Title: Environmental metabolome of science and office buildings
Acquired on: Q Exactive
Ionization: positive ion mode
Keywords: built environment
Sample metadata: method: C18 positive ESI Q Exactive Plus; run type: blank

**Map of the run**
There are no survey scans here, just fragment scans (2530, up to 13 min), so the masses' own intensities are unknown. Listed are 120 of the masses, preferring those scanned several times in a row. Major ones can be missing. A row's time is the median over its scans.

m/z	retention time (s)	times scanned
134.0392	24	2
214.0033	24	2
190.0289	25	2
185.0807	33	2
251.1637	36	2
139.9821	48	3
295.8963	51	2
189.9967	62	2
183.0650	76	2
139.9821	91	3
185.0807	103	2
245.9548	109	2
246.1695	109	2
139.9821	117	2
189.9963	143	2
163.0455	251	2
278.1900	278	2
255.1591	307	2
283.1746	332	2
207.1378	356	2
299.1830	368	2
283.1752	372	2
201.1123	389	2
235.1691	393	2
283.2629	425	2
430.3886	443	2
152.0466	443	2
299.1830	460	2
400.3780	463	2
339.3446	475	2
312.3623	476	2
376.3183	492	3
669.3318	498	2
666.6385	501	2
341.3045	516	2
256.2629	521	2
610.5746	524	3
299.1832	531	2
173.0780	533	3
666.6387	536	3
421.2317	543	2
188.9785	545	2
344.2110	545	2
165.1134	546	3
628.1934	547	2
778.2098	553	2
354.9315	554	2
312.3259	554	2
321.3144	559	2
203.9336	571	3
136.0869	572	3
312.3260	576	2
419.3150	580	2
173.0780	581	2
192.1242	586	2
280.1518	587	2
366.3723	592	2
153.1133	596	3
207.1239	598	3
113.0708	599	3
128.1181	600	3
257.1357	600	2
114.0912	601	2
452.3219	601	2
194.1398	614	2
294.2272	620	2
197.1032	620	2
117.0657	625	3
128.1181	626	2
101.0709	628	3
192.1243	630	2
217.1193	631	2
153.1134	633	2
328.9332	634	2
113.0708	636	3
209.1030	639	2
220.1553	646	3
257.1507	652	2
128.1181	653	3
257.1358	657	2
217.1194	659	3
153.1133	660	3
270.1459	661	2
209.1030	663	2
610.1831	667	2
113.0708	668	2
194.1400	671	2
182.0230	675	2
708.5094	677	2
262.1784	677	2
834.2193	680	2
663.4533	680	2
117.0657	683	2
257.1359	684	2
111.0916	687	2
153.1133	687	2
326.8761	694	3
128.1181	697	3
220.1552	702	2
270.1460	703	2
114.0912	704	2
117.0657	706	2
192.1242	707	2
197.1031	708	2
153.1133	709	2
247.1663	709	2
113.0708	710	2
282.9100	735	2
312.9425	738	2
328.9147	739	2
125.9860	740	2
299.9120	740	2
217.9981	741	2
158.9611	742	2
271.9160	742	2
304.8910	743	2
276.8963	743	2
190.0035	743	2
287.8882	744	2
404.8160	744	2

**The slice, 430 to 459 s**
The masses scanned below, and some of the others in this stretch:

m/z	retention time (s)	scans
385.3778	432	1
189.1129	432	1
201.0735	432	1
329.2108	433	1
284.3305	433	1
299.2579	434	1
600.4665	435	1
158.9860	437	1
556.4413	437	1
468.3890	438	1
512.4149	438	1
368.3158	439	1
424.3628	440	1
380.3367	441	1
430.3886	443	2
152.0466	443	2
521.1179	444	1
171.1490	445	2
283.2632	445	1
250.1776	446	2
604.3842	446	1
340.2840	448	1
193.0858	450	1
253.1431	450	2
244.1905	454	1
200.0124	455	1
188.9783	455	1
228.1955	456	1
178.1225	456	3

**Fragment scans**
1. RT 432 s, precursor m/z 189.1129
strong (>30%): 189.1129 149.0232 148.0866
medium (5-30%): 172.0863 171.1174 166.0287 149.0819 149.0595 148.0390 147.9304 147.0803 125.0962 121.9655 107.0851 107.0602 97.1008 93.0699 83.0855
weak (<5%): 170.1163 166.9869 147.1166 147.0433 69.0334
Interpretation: Ion formula probably C10H13N4+. The call may need more than this one scan.

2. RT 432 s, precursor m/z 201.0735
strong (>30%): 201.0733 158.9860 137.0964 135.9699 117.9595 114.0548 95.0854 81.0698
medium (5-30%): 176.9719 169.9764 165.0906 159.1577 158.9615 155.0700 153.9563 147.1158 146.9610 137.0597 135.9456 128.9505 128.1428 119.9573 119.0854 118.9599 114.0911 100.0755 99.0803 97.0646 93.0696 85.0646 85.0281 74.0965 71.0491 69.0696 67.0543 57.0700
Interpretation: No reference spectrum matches. Formula: undetermined. Fragments with one fitting formula: 155.0700 C8H11O3+, 99.0803 C6H11O+, 93.0696 C7H9+, 85.0646 C5H9O+, 85.0281 C4H5O2+, 71.0491 C4H7O+, 69.0696 C5H9+, 57.0700 C4H9+.

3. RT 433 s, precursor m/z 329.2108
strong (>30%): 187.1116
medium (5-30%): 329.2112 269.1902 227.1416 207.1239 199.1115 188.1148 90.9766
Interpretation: Likely formula C21H28O3 ([M+H]+, ion C21H29O3+). Estimated probability 0.97. Class: Prenol lipids.
Peaks:
  329.2112 = precursor
  269.1902 = C19H25O+
  199.1115 = C14H15O+
  187.1116 = C13H15O+
Chance of each structure for C21H28O3 [M+H]+:
  methyl 7-oxodehydroabietate, COC(=O)C1(C)CCCC2(C)c3ccc(C(C)C)cc3C(=O)CC12: 0.49
  COC(=O)C1(C)CCCC2(C)c3cc(O)c(C(C)C)cc3C=CC12: 0.14
  C=C(C)c1cc(O)cc2c1CCC1C(C)(C(=O)OC)CCCC21C: 0.06
  something else: 0.31

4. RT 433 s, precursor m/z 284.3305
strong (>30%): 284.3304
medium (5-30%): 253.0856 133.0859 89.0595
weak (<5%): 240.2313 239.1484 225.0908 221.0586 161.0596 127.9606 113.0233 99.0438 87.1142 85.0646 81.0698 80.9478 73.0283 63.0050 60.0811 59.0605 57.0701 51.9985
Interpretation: Ion formula probably C19H42N+. This scan alone may not settle the call.

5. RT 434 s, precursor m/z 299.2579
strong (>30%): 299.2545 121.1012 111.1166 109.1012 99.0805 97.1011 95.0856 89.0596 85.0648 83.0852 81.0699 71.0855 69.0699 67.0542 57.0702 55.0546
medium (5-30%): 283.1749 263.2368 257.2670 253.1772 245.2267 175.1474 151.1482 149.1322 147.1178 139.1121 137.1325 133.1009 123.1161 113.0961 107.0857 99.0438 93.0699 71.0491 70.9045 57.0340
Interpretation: Composition C18H35O3+; not identified further. Estimated probability 1.00.
Peaks:
  299.2545 = precursor
  263.2368 = C18H31O+
  245.2267 = C18H29+
  151.1482 = C11H19+
  149.1322 = C11H17+
  139.1121 = C9H15O+
  137.1325 = C10H17+
  133.1009 = C10H13+
  123.1161 = C9H15+
  121.1012 = C9H13+
  113.0961 = C7H13O+
  111.1166 = C8H15+
  109.1012 = C8H13+
  107.0857 = C8H11+
  99.0805 = C6H11O+
  99.0438 = C5H7O2+
  97.1011 = C7H13+
  95.0856 = C7H11+
  93.0699 = C7H9+
  85.0648 = C5H9O+
  83.0852 = C6H11+
  81.0699 = C6H9+
  71.0855 = C5H11+
  71.0491 = C4H7O+
  69.0699 = C5H9+
  67.0542 = C5H7+
  57.0702 = C4H9+
  57.0340 = C3H5O+
  55.0546 = C4H7+

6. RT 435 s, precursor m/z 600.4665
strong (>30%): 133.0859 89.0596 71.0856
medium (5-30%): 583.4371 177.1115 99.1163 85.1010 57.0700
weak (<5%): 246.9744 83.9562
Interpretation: Putatively Polidocanol (C30H62O10, [M+NH4]+): C(CCCC)CCCCCCCOCCOCCOCCOCCOCCOCCOCCOCCOCCO Chain, branch and double-bond positions are not determined.
Peaks:
  177.1115 = C8H17O4+
  133.0859 = C6H13O3+
  89.0596 = C4H9O2+
  85.1010 = C6H13+
  71.0856 = C5H11+
  57.0700 = C4H9+

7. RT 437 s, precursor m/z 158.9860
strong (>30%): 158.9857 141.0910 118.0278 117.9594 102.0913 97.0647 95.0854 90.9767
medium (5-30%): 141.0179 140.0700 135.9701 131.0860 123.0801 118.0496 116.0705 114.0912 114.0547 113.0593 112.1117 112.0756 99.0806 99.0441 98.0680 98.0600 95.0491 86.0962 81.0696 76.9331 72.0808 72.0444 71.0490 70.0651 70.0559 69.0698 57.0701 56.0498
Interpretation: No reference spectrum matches. Formula: undetermined.

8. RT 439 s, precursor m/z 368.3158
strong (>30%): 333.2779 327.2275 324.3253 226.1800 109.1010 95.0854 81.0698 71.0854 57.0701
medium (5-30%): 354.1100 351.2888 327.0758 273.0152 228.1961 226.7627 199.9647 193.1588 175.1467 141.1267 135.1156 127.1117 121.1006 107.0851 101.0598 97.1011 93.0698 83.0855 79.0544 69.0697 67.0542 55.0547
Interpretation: Likely formula C22H41NO3 ([M+H]+, ion C22H42NO3+). Estimated probability 0.72.
Peaks:
  351.2888 = C22H39O3+
  333.2779 = C22H37O2+
  324.3253 = C21H42NO+
  228.1961 = C13H26NO2+
  226.1800 = C13H24NO2+
  193.1588 = C13H21O+
  141.1267 = C9H17O+
  127.1117 = C8H15O+
  121.1006 = C9H13+
  109.1010 = C8H13+
  107.0851 = C8H11+
  101.0598 = C5H9O2+
  97.1011 = C7H13+
  95.0854 = C7H11+
  93.0698 = C7H9+
  83.0855 = C6H11+
  81.0698 = C6H9+
  79.0544 = C6H7+
  71.0854 = C5H11+
  69.0697 = C5H9+
  67.0542 = C5H7+
  57.0701 = C4H9+
  55.0547 = C4H7+

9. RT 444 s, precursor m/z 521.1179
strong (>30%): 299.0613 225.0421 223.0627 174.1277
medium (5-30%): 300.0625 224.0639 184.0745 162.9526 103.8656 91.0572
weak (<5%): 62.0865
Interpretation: Reads as siloxane background ion. Estimated probability 0.95.

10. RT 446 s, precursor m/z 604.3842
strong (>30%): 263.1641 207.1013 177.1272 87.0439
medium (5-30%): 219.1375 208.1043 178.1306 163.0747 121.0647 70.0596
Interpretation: Likely Cc1cc(CCC(=O)OCCOCCOCCOC(=O)CCc2cc(C)c(O)c(C(C)(C)C)c2)cc(C(C)(C)C)c1O (C34H50O8, [M+NH4]+). Estimated probability 0.85.
Peaks:
  263.1641 = C16H23O3+ (piece *CCOC(=O)CCc1cc(C)c(O)c(C(C)(C)C)c1)
  219.1375 = C14H19O2+ (piece *C(=O)CCc1cc(C)c(O)c(C(C)(C)C)c1)
  207.1013 = C12H15O3+
  177.1272 = C12H17O+ (piece *Cc1cc(C)c(O)c(C(C)(C)C)c1)
  163.0747 = C10H11O2+
  121.0647 = C8H9O+
  87.0439 = C4H7O2+
Chance of each structure for C34H50O8 [M+NH4]+:
  Cc1cc(CCC(=O)OCCOCCOCCOC(=O)CCc2cc(C)c(O)c(C(C)(C)C)c2)cc(C(C)(C)C)c1O: 0.85
  something else: 0.15

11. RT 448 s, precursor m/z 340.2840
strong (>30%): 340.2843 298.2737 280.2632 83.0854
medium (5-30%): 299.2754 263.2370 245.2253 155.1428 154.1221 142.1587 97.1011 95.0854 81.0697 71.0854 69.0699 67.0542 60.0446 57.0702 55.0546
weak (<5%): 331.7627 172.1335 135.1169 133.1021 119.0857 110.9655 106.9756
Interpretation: Composition C20H38NO3+; not identified further. Estimated probability 1.00.
Peaks:
  340.2843 = precursor
  298.2737 = C18H36NO2+
  280.2632 = C18H34NO+
  263.2370 = C18H31O+
  245.2253 = C18H29+
  172.1335 = C9H18NO2+
  155.1428 = C10H19O+
  154.1221 = C9H16NO+
  142.1587 = C9H20N+
  135.1169 = C10H15+
  119.0857 = C9H11+
  97.1011 = C7H13+
  95.0854 = C7H11+
  83.0854 = C6H11+
  81.0697 = C6H9+
  71.0854 = C5H11+
  69.0699 = C5H9+
  67.0542 = C5H7+
  60.0446 = C2H6NO+
  57.0702 = C4H9+
  55.0546 = C4H7+

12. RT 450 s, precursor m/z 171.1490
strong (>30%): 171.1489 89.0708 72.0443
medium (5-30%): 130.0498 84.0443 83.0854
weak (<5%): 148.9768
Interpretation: Likely formula C9H18N2O ([M+H]+, ion C9H19N2O+). Estimated probability 0.92.
Peaks:
  171.1489 = precursor
  89.0708 = C3H9N2O+
  84.0443 = C4H6NO+
  83.0854 = C6H11+
  72.0443 = C3H6NO+
Chance of each structure for C9H18N2O [M+H]+:
  3-Cyclohexyl-1,1-dimethylurea, CN(C)C(=O)NC1CCCCC1: 0.14
  something else: 0.86

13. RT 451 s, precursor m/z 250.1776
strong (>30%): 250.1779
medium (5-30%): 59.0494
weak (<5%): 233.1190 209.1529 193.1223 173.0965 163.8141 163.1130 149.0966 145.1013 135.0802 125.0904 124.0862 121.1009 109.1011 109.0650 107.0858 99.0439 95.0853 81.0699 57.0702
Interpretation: Composition C13H25NNaO2+; not identified further. Another ion of the same compound would help confirm this. Estimated probability 0.98.
Peaks:
  250.1779 = precursor
  209.1529 = C13H21O2+
  149.0966 = C10H13O+
  145.1013 = C11H13+
  135.0802 = C9H11O+
  121.1009 = C9H13+
  109.1011 = C8H13+
  109.0650 = C7H9O+
  107.0858 = C8H11+
  99.0439 = C5H7O2+
  95.0853 = C7H11+
  81.0699 = C6H9+
  59.0494 = C3H7O+
  57.0702 = C4H9+

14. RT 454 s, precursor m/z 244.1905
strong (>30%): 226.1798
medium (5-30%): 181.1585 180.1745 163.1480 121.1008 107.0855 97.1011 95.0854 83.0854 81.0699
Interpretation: Likely formula C13H25NO3 ([M+H]+, ion C13H26NO3+). Estimated probability 0.97.
Peaks:
  226.1798 = C13H24NO2+
  181.1585 = C12H21O+
  180.1745 = C12H22N+
  163.1480 = C12H19+
  121.1008 = C9H13+
  107.0855 = C8H11+
  97.1011 = C7H13+
  95.0854 = C7H11+
  83.0854 = C6H11+
  81.0699 = C6H9+
Chance of each structure for C13H25NO3 [M+H]+:
  13-amino-13-oxotridecanoic acid, NC(=O)CCCCCCCCCCCC(=O)O (in silico): 0.21
  something else: 0.79

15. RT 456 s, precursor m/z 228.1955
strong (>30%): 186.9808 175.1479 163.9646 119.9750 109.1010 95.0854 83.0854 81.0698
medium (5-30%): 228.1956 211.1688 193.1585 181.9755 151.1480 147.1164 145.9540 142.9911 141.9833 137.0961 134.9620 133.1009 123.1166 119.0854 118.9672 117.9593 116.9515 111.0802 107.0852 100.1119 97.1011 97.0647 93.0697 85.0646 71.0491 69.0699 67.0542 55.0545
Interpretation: Composition C13H26NO2+; not identified further. Estimated probability 0.99.
Peaks:
  228.1956 = precursor
  211.1688 = C13H23O2+
  193.1585 = C13H21O+
  175.1479 = C13H19+
  151.1480 = C11H19+
  147.1164 = C11H15+
  133.1009 = C10H13+
  123.1166 = C9H15+
  119.0854 = C9H11+
  111.0802 = C7H11O+
  109.1010 = C8H13+
  107.0852 = C8H11+
  100.1119 = C6H14N+
  97.1011 = C7H13+
  97.0647 = C6H9O+
  95.0854 = C7H11+
  93.0697 = C7H9+
  85.0646 = C5H9O+
  83.0854 = C6H11+
  81.0698 = C6H9+
  71.0491 = C4H7O+
  69.0699 = C5H9+
  67.0542 = C5H7+
  55.0545 = C4H7+

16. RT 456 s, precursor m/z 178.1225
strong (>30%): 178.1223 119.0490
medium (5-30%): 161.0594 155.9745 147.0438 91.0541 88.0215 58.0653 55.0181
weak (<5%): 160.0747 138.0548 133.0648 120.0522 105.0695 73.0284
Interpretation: Composition C11H16NO+; not identified further. Estimated probability 0.94.
Peaks:
  178.1223 = precursor
  133.0648 = C9H9O+
  119.0490 = C8H7O+
  105.0695 = C8H9+
  91.0541 = C7H7+
  58.0653 = C3H8N+
  55.0181 = C3H3O+
Chance of each structure for C11H16NO [M]+:
  trimethyl(phenacyl)azanium, C[N+](C)(C)CC(=O)c1ccccc1: 0.29
  (2-formylphenyl)methyl-trimethylazanium, C[N+](C)(C)Cc1ccccc1C=O: 0.06
  something else: 0.65

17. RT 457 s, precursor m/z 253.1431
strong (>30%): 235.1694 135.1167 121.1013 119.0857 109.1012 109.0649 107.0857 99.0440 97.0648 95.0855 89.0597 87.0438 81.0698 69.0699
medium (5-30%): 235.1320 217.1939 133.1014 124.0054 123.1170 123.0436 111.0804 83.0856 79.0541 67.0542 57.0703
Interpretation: Composition C14H21O4+; not identified further. Estimated probability 0.97.
Peaks:
  235.1320 = C14H19O3+
  135.1167 = C10H15+
  133.1014 = C10H13+
  123.1170 = C9H15+
  123.0436 = C7H7O2+
  121.1013 = C9H13+
  119.0857 = C9H11+
  111.0804 = C7H11O+
  109.1012 = C8H13+
  109.0649 = C7H9O+
  107.0857 = C8H11+
  99.0440 = C5H7O2+
  97.0648 = C6H9O+
  95.0855 = C7H11+
  87.0438 = C4H7O2+
  83.0856 = C6H11+
  81.0698 = C6H9+
  79.0541 = C6H7+
  69.0699 = C5H9+
  67.0542 = C5H7+
  57.0703 = C4H9+

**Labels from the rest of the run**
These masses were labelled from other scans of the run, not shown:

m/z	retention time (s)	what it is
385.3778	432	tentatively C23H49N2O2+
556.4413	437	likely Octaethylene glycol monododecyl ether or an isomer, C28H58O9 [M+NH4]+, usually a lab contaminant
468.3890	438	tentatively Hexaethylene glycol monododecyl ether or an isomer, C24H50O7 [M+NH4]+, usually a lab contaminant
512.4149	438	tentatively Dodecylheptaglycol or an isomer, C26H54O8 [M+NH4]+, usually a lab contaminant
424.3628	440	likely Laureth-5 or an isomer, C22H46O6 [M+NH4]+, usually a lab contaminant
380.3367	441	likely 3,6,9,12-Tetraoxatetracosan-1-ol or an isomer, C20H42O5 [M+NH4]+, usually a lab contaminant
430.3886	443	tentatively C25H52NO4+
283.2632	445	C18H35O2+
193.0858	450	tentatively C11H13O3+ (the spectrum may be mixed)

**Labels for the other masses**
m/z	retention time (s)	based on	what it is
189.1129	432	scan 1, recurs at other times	tentatively C10H13N4+ (perhaps background, or a peak's tail)
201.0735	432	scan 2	unlabelled
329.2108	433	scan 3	probably C21H28O3 [M+H]+
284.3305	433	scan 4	tentatively C19H42N+
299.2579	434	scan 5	C18H35O3+
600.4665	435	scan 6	putatively Polidocanol or an isomer, C30H62O10 [M+NH4]+, usually a lab contaminant
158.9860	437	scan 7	unlabelled
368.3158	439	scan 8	probably C22H41NO3 [M+H]+
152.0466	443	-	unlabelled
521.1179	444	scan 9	probably a siloxane background ion
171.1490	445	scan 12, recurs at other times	probably C9H18N2O [M+H]+ (perhaps background, or a peak's tail)
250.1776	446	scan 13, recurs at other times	probably C13H25NNaO2+ (perhaps background, or a peak's tail)
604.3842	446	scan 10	likely Cc1cc(CCC(=O)OCCOCCOCCOC(=O)CCc2cc(C)c(O)c(C(C)(C)C)c2)cc(C(C)(C)C)c1O, C34H50O8 [M+NH4]+, usually a lab contaminant
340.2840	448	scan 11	C20H38NO3+
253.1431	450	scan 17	C14H21O4+
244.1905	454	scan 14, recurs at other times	probably C13H25NO3 [M+H]+ (perhaps background, or a peak's tail)
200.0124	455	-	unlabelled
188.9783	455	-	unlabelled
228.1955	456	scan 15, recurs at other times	C13H26NO2+ (perhaps background, or a peak's tail)
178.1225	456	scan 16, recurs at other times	C11H16NO+ (perhaps background, or a peak's tail)